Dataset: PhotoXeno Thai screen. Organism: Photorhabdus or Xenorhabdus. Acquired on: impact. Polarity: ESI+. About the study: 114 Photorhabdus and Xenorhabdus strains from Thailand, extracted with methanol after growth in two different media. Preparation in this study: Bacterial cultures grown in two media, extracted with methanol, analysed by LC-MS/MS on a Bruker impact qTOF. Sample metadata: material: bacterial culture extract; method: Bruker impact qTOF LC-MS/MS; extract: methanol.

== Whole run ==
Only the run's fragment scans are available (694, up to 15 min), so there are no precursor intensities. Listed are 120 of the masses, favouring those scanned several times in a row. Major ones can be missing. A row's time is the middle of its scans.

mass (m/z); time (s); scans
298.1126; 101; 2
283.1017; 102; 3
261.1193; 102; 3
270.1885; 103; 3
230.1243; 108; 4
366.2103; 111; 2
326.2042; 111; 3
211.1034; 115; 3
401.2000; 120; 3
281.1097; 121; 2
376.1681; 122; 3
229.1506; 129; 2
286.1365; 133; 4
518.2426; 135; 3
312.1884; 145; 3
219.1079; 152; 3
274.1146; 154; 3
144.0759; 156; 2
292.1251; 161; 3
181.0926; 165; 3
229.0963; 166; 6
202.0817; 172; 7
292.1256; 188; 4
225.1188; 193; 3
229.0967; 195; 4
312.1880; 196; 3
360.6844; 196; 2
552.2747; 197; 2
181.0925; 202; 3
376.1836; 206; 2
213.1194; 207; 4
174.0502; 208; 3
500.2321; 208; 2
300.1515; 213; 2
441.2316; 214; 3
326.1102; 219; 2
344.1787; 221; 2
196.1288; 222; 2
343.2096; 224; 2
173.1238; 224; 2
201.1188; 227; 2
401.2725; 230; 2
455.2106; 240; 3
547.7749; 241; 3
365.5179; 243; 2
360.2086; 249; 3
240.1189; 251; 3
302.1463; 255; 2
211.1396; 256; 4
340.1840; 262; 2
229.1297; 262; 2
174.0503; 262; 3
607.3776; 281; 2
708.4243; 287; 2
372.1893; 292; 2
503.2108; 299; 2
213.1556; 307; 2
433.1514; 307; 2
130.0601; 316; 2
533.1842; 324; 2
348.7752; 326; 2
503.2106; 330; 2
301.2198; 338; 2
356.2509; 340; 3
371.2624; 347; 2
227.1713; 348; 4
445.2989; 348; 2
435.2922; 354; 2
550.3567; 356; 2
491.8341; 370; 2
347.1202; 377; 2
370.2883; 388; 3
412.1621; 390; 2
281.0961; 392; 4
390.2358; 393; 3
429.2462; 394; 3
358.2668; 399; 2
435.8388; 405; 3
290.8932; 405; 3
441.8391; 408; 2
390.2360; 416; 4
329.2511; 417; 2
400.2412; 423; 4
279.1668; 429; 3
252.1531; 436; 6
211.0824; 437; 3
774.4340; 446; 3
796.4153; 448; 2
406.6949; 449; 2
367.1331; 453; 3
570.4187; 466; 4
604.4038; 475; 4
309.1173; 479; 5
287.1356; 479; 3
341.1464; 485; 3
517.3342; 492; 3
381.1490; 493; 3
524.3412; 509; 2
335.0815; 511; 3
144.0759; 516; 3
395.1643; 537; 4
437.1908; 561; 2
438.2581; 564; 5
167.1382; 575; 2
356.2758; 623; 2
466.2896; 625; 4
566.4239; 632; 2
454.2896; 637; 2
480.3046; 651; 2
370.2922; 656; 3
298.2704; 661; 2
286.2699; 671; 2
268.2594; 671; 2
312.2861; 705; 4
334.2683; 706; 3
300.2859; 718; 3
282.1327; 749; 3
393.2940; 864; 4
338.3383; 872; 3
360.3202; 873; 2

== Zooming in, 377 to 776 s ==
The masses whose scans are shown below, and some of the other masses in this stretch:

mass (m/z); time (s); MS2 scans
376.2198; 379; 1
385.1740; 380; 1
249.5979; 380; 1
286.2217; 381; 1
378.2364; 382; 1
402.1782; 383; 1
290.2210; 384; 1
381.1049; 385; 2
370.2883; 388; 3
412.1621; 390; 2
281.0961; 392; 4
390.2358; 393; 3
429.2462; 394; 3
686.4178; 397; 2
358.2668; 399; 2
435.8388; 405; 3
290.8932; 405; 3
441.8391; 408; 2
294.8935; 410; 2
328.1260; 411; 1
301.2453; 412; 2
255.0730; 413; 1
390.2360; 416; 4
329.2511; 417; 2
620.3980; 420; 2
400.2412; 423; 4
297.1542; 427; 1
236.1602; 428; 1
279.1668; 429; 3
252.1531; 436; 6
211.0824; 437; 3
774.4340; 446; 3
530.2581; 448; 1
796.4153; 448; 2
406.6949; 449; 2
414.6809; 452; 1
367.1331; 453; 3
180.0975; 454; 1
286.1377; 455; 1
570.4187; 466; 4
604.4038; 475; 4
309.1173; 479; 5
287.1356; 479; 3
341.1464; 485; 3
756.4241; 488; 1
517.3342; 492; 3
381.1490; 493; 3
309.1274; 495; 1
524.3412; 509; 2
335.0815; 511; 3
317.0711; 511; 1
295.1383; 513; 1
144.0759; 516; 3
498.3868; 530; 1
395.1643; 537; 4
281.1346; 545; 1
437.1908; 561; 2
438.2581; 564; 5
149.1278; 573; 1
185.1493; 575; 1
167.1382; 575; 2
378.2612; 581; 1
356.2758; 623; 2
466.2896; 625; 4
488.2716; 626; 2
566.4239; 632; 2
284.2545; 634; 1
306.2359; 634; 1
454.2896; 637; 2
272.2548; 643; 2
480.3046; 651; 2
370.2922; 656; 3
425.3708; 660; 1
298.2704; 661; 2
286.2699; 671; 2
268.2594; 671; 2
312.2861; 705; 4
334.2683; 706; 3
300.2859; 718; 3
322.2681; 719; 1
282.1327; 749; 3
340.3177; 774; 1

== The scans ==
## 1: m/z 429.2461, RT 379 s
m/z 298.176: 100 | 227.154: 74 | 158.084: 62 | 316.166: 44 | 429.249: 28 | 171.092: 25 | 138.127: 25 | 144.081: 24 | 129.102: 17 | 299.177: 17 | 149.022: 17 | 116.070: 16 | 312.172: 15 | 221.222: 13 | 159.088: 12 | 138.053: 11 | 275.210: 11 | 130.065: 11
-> Ion C23H33N4O4+, likely [M+H]+ of C23H32N4O4; structure open. Estimated probability 0.80.
Peaks: 429.249 precursor; 312.172 C18H22N3O2+; 299.177 C18H23N2O2+; 275.210 C17H27N2O+; 227.154 C15H19N2+; 171.092 C11H11N2+; 149.022 C8H5O3+; 144.081 C10H10N+; 138.127 C9H16N+; 130.065 C9H8N+; 129.102 C6H13N2O+; 116.070 C5H10NO2+

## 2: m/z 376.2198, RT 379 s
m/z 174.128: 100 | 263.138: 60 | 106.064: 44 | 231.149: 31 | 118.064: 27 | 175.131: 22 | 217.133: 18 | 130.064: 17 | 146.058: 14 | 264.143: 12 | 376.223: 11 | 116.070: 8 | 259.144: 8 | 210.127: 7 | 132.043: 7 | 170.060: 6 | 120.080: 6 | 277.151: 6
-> Tentative formulas, best first: C20H30N3O4+ 0.16. Low-mass fragments fit 116.070 C5H10NO2+.

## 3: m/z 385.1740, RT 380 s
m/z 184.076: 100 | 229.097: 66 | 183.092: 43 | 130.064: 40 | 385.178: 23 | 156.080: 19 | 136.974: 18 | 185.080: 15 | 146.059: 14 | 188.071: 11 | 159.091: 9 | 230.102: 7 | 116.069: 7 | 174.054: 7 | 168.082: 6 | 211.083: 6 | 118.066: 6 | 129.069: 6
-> Tentative formulas, best first: C21H25N2O5+ 0.52. Top candidate: [M+H]+ of C21H24N2O5. Assuming C21H25N2O5+: fragment formulas: 229.097 C13H13N2O2+, 188.071 C11H10NO2+, 184.076 C12H10NO+, 183.092 C12H11N2+, 174.054 C10H8NO2+, 159.091 C10H11N2+, 156.080 C11H10N+, 146.059 C9H8NO+, 130.064 C9H8N+, 129.069 C10H9+, 118.066 C8H8N+, 116.069 C5H10NO2+.

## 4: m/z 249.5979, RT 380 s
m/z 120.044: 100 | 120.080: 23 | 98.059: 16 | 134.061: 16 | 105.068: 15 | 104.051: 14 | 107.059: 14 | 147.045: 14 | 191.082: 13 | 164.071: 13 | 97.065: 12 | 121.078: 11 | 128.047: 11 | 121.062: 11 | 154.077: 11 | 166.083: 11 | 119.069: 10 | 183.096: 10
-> No annotation.

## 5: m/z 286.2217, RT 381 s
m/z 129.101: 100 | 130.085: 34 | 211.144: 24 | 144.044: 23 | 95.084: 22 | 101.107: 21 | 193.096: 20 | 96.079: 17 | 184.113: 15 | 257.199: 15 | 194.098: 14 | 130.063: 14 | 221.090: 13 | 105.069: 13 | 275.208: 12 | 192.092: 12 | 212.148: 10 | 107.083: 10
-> Tentative formulas, best first: C13H28N5O2+ 0.09. Low-mass fragments fit 101.107 C5H13N2+.

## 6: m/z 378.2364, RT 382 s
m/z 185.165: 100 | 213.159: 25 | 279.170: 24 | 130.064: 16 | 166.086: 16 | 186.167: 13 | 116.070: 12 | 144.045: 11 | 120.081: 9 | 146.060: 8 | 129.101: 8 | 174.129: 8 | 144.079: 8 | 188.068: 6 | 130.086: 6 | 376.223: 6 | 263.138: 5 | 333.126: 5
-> Best ion formula, uncertain: C20H32N3O4+. Estimated probability 0.57.
Peaks: 279.170 C15H23N2O3+ (C5H9NO lost); 263.138 C14H19N2O3+; 213.159 C11H21N2O2+; 188.068 C11H10NO2+; 185.165 C10H21N2O+; 166.086 C9H12NO2+; 146.060 C9H8NO+; 144.079 C10H10N+; 144.045 C9H6NO+; 130.086 C6H12NO2+; 130.064 C9H8N+; 129.101 C6H13N2O+; 116.070 C5H10NO2+
Ranked candidates for C20H31N3O4 [M+H]+: Val-Ile-Phe, CCC(C)C(NC(=O)C(N)C(C)C)C(=O)NC(Cc1ccccc1)C(=O)O, p=0.21; Val-Leu-Phe, CC(C)CC(NC(=O)C(N)C(C)C)C(=O)NC(Cc1ccccc1)C(=O)O, p=0.13; Ile-Val-Phe, CCC(C)C(N)C(=O)NC(C(=O)NC(Cc1ccccc1)C(=O)O)C(C)C, p=0.08; Leu-Val-Phe, CC(C)CC(N)C(=O)NC(C(=O)NC(Cc1ccccc1)C(=O)O)C(C)C, p=0.08; none of these, p=0.50

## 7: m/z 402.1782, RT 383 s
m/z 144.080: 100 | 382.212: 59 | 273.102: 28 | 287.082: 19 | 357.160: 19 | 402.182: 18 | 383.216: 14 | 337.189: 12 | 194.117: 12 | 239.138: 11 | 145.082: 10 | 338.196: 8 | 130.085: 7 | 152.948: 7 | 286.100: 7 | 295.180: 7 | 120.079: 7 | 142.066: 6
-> Precursor loses CH3NO to 357.160.

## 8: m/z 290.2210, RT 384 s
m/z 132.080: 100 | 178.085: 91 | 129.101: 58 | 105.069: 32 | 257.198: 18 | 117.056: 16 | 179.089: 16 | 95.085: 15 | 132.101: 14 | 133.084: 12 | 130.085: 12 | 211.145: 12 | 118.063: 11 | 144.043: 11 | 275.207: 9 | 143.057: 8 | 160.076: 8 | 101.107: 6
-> Low-mass fragments fit 101.107 C5H13N2+.

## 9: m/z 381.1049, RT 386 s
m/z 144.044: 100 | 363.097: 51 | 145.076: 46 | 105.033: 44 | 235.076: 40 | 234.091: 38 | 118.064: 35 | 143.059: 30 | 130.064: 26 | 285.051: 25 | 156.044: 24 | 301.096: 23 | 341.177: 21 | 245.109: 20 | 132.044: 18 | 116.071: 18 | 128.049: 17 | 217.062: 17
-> Best ion formula, uncertain: C20H17N2O6+. Estimated probability 0.76.
Peaks: 363.097 C20H15N2O5+ (H2O lost); 301.096 C19H13N2O2+ (CH4O4 lost); 245.109 C17H13N2+; 235.076 C16H11O2+; 234.091 C16H12NO+; 217.062 C16H9O+; 156.044 C10H6NO+; 145.076 C9H9N2+; 144.044 C9H6NO+; 143.059 C9H7N2+; 132.044 C8H6NO+; 130.064 C9H8N+; 128.049 C9H6N+; 118.064 C8H8N+; 105.033 C7H5O+

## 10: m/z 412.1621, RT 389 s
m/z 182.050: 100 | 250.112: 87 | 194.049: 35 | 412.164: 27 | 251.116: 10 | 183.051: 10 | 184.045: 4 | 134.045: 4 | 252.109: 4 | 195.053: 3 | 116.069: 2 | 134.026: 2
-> Ion C17H26N5O5S+, likely [M+H]+ of C17H25N5O5S; structure open. Estimated probability 0.87. Class: Purine nucleosides.
Peaks: 412.164 precursor; 250.112 C11H16N5S+; 184.045 C5H6N5O3+
Ranked candidates for C17H25N5O5S [M+H]+: CSc1nc(NCC=C(C)C)c2ncn(C3OC(CO)C(O)C(O)C3O)c2n1 (in silico), p=0.21; none of these, p=0.79

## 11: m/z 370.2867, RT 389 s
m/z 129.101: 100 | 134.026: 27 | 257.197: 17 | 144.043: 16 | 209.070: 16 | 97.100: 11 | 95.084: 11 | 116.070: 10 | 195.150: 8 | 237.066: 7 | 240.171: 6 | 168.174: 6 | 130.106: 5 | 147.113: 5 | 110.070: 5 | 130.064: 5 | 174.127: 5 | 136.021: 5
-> Low-mass fragments fit 168.174 C11H22N+, 116.070 C5H10NO2+, 97.100 C7H13+.

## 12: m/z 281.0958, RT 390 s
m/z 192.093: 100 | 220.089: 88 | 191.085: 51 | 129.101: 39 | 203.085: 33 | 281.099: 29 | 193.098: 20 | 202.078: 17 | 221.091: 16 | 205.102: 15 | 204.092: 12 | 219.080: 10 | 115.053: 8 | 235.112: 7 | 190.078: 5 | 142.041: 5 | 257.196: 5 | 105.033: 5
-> Reads as calcium adduct ion (CaC14H22OCl+). Estimated probability 0.53.

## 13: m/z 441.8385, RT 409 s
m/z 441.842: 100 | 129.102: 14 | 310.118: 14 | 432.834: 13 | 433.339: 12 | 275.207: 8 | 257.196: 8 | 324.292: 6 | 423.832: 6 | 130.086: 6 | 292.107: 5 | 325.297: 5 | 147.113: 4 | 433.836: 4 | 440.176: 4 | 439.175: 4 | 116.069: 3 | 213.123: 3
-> Low-mass fragments fit 116.069 C5H10NO2+.

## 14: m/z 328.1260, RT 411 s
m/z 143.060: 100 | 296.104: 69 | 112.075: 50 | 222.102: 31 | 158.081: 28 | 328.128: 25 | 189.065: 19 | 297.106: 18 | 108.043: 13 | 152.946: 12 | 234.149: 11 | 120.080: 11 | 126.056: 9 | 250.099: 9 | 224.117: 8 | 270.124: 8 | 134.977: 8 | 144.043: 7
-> Tentative formulas, best first: C17H18N3O4+ 0.56. Top candidate: [M+H]+ of C17H17N3O4. Assuming C17H18N3O4+: fragments: 296.104 C16H14N3O3+, 270.124 C15H16N3O2+, 224.117 C14H14N3+, 222.102 C14H12N3+, 189.065 C10H9N2O2+, 158.081 C7H12NO3+, 144.043 C9H6NO+, 143.060 C9H7N2+, 126.056 C6H8NO2+, 112.075 C6H10NO+, 108.043 C6H6NO+.

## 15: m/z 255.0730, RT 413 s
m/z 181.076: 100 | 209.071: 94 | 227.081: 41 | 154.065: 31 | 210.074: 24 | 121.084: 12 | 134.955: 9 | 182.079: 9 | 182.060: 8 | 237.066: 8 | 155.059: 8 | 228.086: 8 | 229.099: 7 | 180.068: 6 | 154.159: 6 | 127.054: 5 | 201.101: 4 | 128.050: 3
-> Ion C14H11N2O3+, likely [M+H]+ of C14H10N2O3; structure open. Estimated probability 0.94.
Peaks: 237.066 C14H9N2O2+ (H2O lost); 227.081 C13H11N2O2+ (CO lost); 209.071 C13H9N2O+ (CH2O2 lost); 182.060 C12H8NO+ (C2H3NO2 lost); 181.076 C12H9N2+ (C2H2O3 lost); 155.059 C10H7N2+; 154.065 C11H8N+; 127.054 C10H7+
Ranked candidates for C14H10N2O3 [M+H]+: 9H-Pyrido(3,4-b)indole-3-carboxylic acid, 1-acetyl-, CC(=O)c1nc(C(=O)O)cc2c1[nH]c1ccccc12, p=0.15; O=C(O)c1cc2c([nH]c3ccccc32)c(C=CO)n1 (in silico), p=0.10; none of these, p=0.75

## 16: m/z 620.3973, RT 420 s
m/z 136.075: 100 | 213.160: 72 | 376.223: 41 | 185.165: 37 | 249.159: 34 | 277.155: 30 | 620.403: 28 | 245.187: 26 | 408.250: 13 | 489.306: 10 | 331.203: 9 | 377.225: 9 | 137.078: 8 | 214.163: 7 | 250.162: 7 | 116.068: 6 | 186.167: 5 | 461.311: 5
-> Ion C32H54N5O7+, likely [M+H]+ of C32H53N5O7; structure open. Estimated probability 0.99.
Peaks: 620.403 precursor; 408.250 C21H34N3O5+; 376.223 C20H30N3O4+; 249.159 C14H21N2O2+; 213.160 C11H21N2O2+; 185.165 C10H21N2O+; 136.075 C8H10NO+

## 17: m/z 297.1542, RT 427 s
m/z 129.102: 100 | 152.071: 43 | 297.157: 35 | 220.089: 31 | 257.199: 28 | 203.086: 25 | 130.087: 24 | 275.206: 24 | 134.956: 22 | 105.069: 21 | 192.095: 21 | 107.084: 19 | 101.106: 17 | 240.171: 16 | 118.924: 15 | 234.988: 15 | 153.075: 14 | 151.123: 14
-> Low-mass fragments fit 151.123 C9H15N2+, 101.106 C5H13N2+.

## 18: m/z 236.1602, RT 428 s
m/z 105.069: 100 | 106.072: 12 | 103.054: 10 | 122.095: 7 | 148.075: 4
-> Tentative formulas, best first: C14H22NO2+ 0.59. Top candidate: [M+H]+ of C14H21NO2. Assuming C14H22NO2+: assigned product ions: 122.095 C8H12N+, 105.069 C8H9+, 103.054 C8H7+.

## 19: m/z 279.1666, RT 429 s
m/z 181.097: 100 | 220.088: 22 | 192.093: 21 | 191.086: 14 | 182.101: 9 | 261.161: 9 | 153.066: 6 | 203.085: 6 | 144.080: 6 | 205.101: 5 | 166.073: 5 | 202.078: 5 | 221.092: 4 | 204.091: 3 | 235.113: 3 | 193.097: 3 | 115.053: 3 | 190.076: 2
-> Tentative formulas, best first: C15H23N2O3+ 0.17.

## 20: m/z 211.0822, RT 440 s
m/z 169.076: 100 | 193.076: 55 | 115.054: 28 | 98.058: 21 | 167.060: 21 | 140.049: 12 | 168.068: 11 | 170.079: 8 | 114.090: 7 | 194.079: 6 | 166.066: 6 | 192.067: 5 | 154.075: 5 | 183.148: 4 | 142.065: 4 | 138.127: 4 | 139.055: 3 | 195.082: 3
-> [M+H]+ of C13H10N2O: 1-acetyl beta carboline, CC(=O)c1nccc2c1[nH]c1ccccc12. Estimated probability 0.92. Class: Harmala alkaloids.
Peaks: 193.076 C13H9N2+ (H2O lost); 169.076 C11H9N2+ (C2H2O lost); 167.060 C11H7N2+ (C2H4O lost); 140.049 C10H6N+ (C3H5NO lost); 115.054 C9H7+ (C4H4N2O lost)
Ranked candidates for C13H10N2O [M+H]+: 1-acetyl beta carboline, CC(=O)c1nccc2c1[nH]c1ccccc12, p=0.92; none of these, p=0.08

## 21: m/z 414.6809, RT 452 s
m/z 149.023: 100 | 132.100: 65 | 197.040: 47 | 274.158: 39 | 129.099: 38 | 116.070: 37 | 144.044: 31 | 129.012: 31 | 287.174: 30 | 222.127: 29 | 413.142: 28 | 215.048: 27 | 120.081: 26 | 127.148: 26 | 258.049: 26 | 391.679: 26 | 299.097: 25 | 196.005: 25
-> Low-mass fragments fit 127.148 C9H19+, 116.070 C5H10NO2+.

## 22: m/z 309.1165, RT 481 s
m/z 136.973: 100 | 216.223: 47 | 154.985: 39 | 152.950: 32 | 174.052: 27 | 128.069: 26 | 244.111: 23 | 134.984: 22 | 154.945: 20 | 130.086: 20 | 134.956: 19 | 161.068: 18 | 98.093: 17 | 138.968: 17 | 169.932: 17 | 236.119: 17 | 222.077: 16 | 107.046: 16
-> Not annotated.

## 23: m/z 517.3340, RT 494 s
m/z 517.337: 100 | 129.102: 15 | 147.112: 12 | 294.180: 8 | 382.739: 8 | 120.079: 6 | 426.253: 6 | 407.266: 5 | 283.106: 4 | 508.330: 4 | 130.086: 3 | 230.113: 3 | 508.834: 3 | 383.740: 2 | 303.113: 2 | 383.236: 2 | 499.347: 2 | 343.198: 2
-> Unknown.

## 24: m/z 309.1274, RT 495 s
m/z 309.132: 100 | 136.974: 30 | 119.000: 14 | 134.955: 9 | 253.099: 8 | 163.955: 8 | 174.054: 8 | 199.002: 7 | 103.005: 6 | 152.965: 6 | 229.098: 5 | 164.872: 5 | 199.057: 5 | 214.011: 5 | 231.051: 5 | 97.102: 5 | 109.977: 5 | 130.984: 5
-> Low-mass fragments fit 97.102 C7H13+.

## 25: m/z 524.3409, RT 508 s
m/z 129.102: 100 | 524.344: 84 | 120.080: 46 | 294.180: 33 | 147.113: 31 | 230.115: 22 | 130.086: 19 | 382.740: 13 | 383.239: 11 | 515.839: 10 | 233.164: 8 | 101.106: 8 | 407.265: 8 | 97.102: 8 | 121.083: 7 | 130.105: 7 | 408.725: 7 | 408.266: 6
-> Low-mass fragments fit 101.106 C5H13N2+, 97.102 C7H13+.

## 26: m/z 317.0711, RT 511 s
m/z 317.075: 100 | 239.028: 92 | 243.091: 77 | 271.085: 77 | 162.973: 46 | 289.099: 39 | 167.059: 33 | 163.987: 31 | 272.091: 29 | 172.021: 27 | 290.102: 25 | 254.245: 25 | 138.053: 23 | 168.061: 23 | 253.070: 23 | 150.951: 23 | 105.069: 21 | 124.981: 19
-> The ion is C19H13N2OS+. This ion alone may not settle the call.

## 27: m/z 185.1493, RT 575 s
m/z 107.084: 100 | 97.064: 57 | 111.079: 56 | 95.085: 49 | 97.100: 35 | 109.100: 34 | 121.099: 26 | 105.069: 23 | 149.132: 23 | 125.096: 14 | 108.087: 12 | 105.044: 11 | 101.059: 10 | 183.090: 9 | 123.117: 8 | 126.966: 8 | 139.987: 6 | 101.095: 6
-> Not annotated.

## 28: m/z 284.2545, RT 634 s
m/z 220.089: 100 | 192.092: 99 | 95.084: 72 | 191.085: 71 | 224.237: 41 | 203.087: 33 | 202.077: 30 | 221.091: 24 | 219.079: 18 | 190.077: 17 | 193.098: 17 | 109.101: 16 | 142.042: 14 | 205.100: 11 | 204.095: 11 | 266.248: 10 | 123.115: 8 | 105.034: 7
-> The ion is C17H34NO2+. Some main peaks are unassigned, so the spectrum may be mixed.

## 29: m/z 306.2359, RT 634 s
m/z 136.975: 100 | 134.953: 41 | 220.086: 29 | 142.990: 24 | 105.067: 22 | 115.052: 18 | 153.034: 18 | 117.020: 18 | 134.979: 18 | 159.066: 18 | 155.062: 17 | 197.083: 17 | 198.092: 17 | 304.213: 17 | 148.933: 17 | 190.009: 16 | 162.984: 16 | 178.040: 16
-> Best ion formula, uncertain: C17H33NNaO2+. This ion alone may not settle the call. Some main peaks are unassigned, so the spectrum may be mixed.

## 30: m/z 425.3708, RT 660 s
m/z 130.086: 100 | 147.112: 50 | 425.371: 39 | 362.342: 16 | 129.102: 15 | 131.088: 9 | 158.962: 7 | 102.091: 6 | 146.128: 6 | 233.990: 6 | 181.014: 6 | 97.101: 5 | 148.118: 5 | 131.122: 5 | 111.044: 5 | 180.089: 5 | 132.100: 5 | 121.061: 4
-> Ion C25H49N2O3+, likely [M+H]+ of C25H48N2O3; structure open. Estimated probability 0.84.
Peaks: 425.371 precursor; 362.342 C24H44NO+ (CH5NO2 lost); 147.112 C6H15N2O2+; 132.100 C6H14NO2+; 130.086 C6H12NO2+; 129.102 C6H13N2O+; 121.061 C3H9N2O3+; 111.044 C6H7O2+; 102.091 C5H12NO+; 97.101 C7H13+

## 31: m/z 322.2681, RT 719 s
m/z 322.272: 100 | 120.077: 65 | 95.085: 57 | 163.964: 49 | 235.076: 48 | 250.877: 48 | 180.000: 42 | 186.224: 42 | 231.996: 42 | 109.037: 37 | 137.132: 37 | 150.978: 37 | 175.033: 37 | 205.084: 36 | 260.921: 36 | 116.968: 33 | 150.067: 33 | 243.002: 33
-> Best ion formula, uncertain: C20H36NO2+. This scan alone may not settle the call. Some main peaks are unassigned, so the spectrum may be mixed.

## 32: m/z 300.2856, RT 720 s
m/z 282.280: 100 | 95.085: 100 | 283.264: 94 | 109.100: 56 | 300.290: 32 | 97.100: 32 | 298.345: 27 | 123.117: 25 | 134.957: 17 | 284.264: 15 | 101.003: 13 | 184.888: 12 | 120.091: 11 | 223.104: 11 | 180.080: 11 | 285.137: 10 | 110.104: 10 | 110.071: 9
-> Likely Palmitoylethanolamide, CCCCCCCCCCCCCCCC(=O)NCCO or a close isomer (C18H37NO2, [M+H]+). Estimated probability 0.83.
Peaks: 300.290 precursor; 283.264 C18H35O2+ (NH3 lost); 282.280 C18H36NO+ (H2O lost); 123.117 C9H15+; 109.100 C8H13+; 97.100 C7H13+; 95.085 C7H11+
Ranked candidates for C18H37NO2 [M+H]+: Palmitoylethanolamide, CCCCCCCCCCCCCCCC(=O)NCCO, p=0.35; none of these, p=0.65

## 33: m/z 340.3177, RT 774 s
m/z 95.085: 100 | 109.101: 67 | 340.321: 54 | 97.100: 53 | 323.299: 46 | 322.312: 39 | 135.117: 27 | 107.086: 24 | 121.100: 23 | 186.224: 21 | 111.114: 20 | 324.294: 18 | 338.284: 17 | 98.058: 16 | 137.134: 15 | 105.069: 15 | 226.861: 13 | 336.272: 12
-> Probably NAE 19:1, C21H41NO2, as [M+H]+. Estimated probability 0.75.
Peaks: 340.321 precursor; 322.312 C21H40NO+ (H2O lost); 137.134 C10H17+; 135.117 C10H15+; 121.100 C9H13+; 109.101 C8H13+; 107.086 C8H11+; 105.069 C8H9+; 98.058 C5H8NO+; 97.100 C7H13+; 95.085 C7H11+

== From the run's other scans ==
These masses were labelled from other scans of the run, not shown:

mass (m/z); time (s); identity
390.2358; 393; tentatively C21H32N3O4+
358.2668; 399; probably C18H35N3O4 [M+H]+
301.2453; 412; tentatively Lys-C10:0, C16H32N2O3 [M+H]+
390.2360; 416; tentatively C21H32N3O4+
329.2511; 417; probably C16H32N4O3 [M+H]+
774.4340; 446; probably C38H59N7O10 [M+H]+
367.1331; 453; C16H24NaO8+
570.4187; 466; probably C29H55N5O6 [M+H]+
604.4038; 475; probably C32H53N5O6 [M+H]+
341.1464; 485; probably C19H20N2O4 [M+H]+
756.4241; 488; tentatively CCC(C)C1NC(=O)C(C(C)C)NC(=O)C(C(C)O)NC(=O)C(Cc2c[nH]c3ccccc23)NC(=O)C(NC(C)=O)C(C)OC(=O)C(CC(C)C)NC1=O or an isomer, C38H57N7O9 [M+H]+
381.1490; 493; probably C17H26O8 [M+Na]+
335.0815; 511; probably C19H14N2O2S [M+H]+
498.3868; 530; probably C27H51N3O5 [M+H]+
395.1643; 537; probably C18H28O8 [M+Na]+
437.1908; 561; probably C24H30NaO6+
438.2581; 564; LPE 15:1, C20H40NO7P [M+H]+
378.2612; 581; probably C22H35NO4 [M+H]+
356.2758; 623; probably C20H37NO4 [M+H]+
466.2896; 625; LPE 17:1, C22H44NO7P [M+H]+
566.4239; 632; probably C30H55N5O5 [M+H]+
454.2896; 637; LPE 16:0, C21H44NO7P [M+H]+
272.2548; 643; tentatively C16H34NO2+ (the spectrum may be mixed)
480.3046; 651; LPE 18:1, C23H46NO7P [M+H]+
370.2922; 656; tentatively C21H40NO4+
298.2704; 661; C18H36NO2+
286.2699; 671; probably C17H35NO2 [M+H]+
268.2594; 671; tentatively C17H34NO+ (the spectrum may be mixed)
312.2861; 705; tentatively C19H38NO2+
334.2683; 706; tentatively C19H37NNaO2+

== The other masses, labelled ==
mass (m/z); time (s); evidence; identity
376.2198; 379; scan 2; no label
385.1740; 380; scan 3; no label
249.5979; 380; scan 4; no label
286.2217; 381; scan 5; no label
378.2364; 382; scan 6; tentatively C20H32N3O4+
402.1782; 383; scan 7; no label
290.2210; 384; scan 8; no label
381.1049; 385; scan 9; tentatively C20H17N2O6+
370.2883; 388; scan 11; no label
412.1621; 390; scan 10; probably C17H25N5O5S [M+H]+
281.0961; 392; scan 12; probably a calcium adduct ion
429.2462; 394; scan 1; probably C23H32N4O4 [M+H]+
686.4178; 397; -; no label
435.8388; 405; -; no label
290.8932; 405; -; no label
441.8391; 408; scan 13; no label
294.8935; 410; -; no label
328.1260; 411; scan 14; no label
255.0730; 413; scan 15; probably C14H10N2O3 [M+H]+
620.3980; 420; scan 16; probably C32H53N5O7 [M+H]+
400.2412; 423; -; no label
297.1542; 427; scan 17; no label
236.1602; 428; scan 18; no label
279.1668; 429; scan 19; no label
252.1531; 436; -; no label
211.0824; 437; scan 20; 1-acetyl beta carboline, C13H10N2O [M+H]+
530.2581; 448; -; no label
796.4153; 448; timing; probably [M+Na]+ of the molecule that gives 774.4340 (C38H59N7O10)
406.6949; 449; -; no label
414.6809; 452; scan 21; no label
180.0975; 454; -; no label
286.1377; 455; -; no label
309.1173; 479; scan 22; no label
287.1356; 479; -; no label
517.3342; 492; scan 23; no label
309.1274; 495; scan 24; no label
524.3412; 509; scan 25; no label
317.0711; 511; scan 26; probably C19H13N2OS+
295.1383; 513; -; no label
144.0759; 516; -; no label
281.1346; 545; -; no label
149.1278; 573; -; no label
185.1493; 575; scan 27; no label
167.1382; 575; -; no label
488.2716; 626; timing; probably [M+Na]+ of the molecule that gives 466.2896 (LPE 17:1)
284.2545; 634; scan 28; probably C17H34NO2+ (the spectrum may be mixed)
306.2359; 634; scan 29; tentatively C17H33NNaO2+ (the spectrum may be mixed)
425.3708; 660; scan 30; probably C25H48N2O3 [M+H]+
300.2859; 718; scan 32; likely Palmitoylethanolamide or an isomer, C18H37NO2 [M+H]+
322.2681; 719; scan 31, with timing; tentatively C20H36NO2+ (the spectrum may be mixed), though it may just be [M+Na]+ of the molecule that gives 300.2859 (likely Palmitoylethanolamide or an isomer)
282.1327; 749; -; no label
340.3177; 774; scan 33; likely NAE 19:1, C21H41NO2 [M+H]+

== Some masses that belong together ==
- At 446 s, 2 masses probably come from one molecule, C38H59N7O10: 774.4340 [M+H]+ and 796.4153 [M+Na]+.
- At 625 s, 2 masses probably come from one molecule, LPE 17:1 (C22H44NO7P): 466.2896 [M+H]+ and 488.2716 [M+Na]+.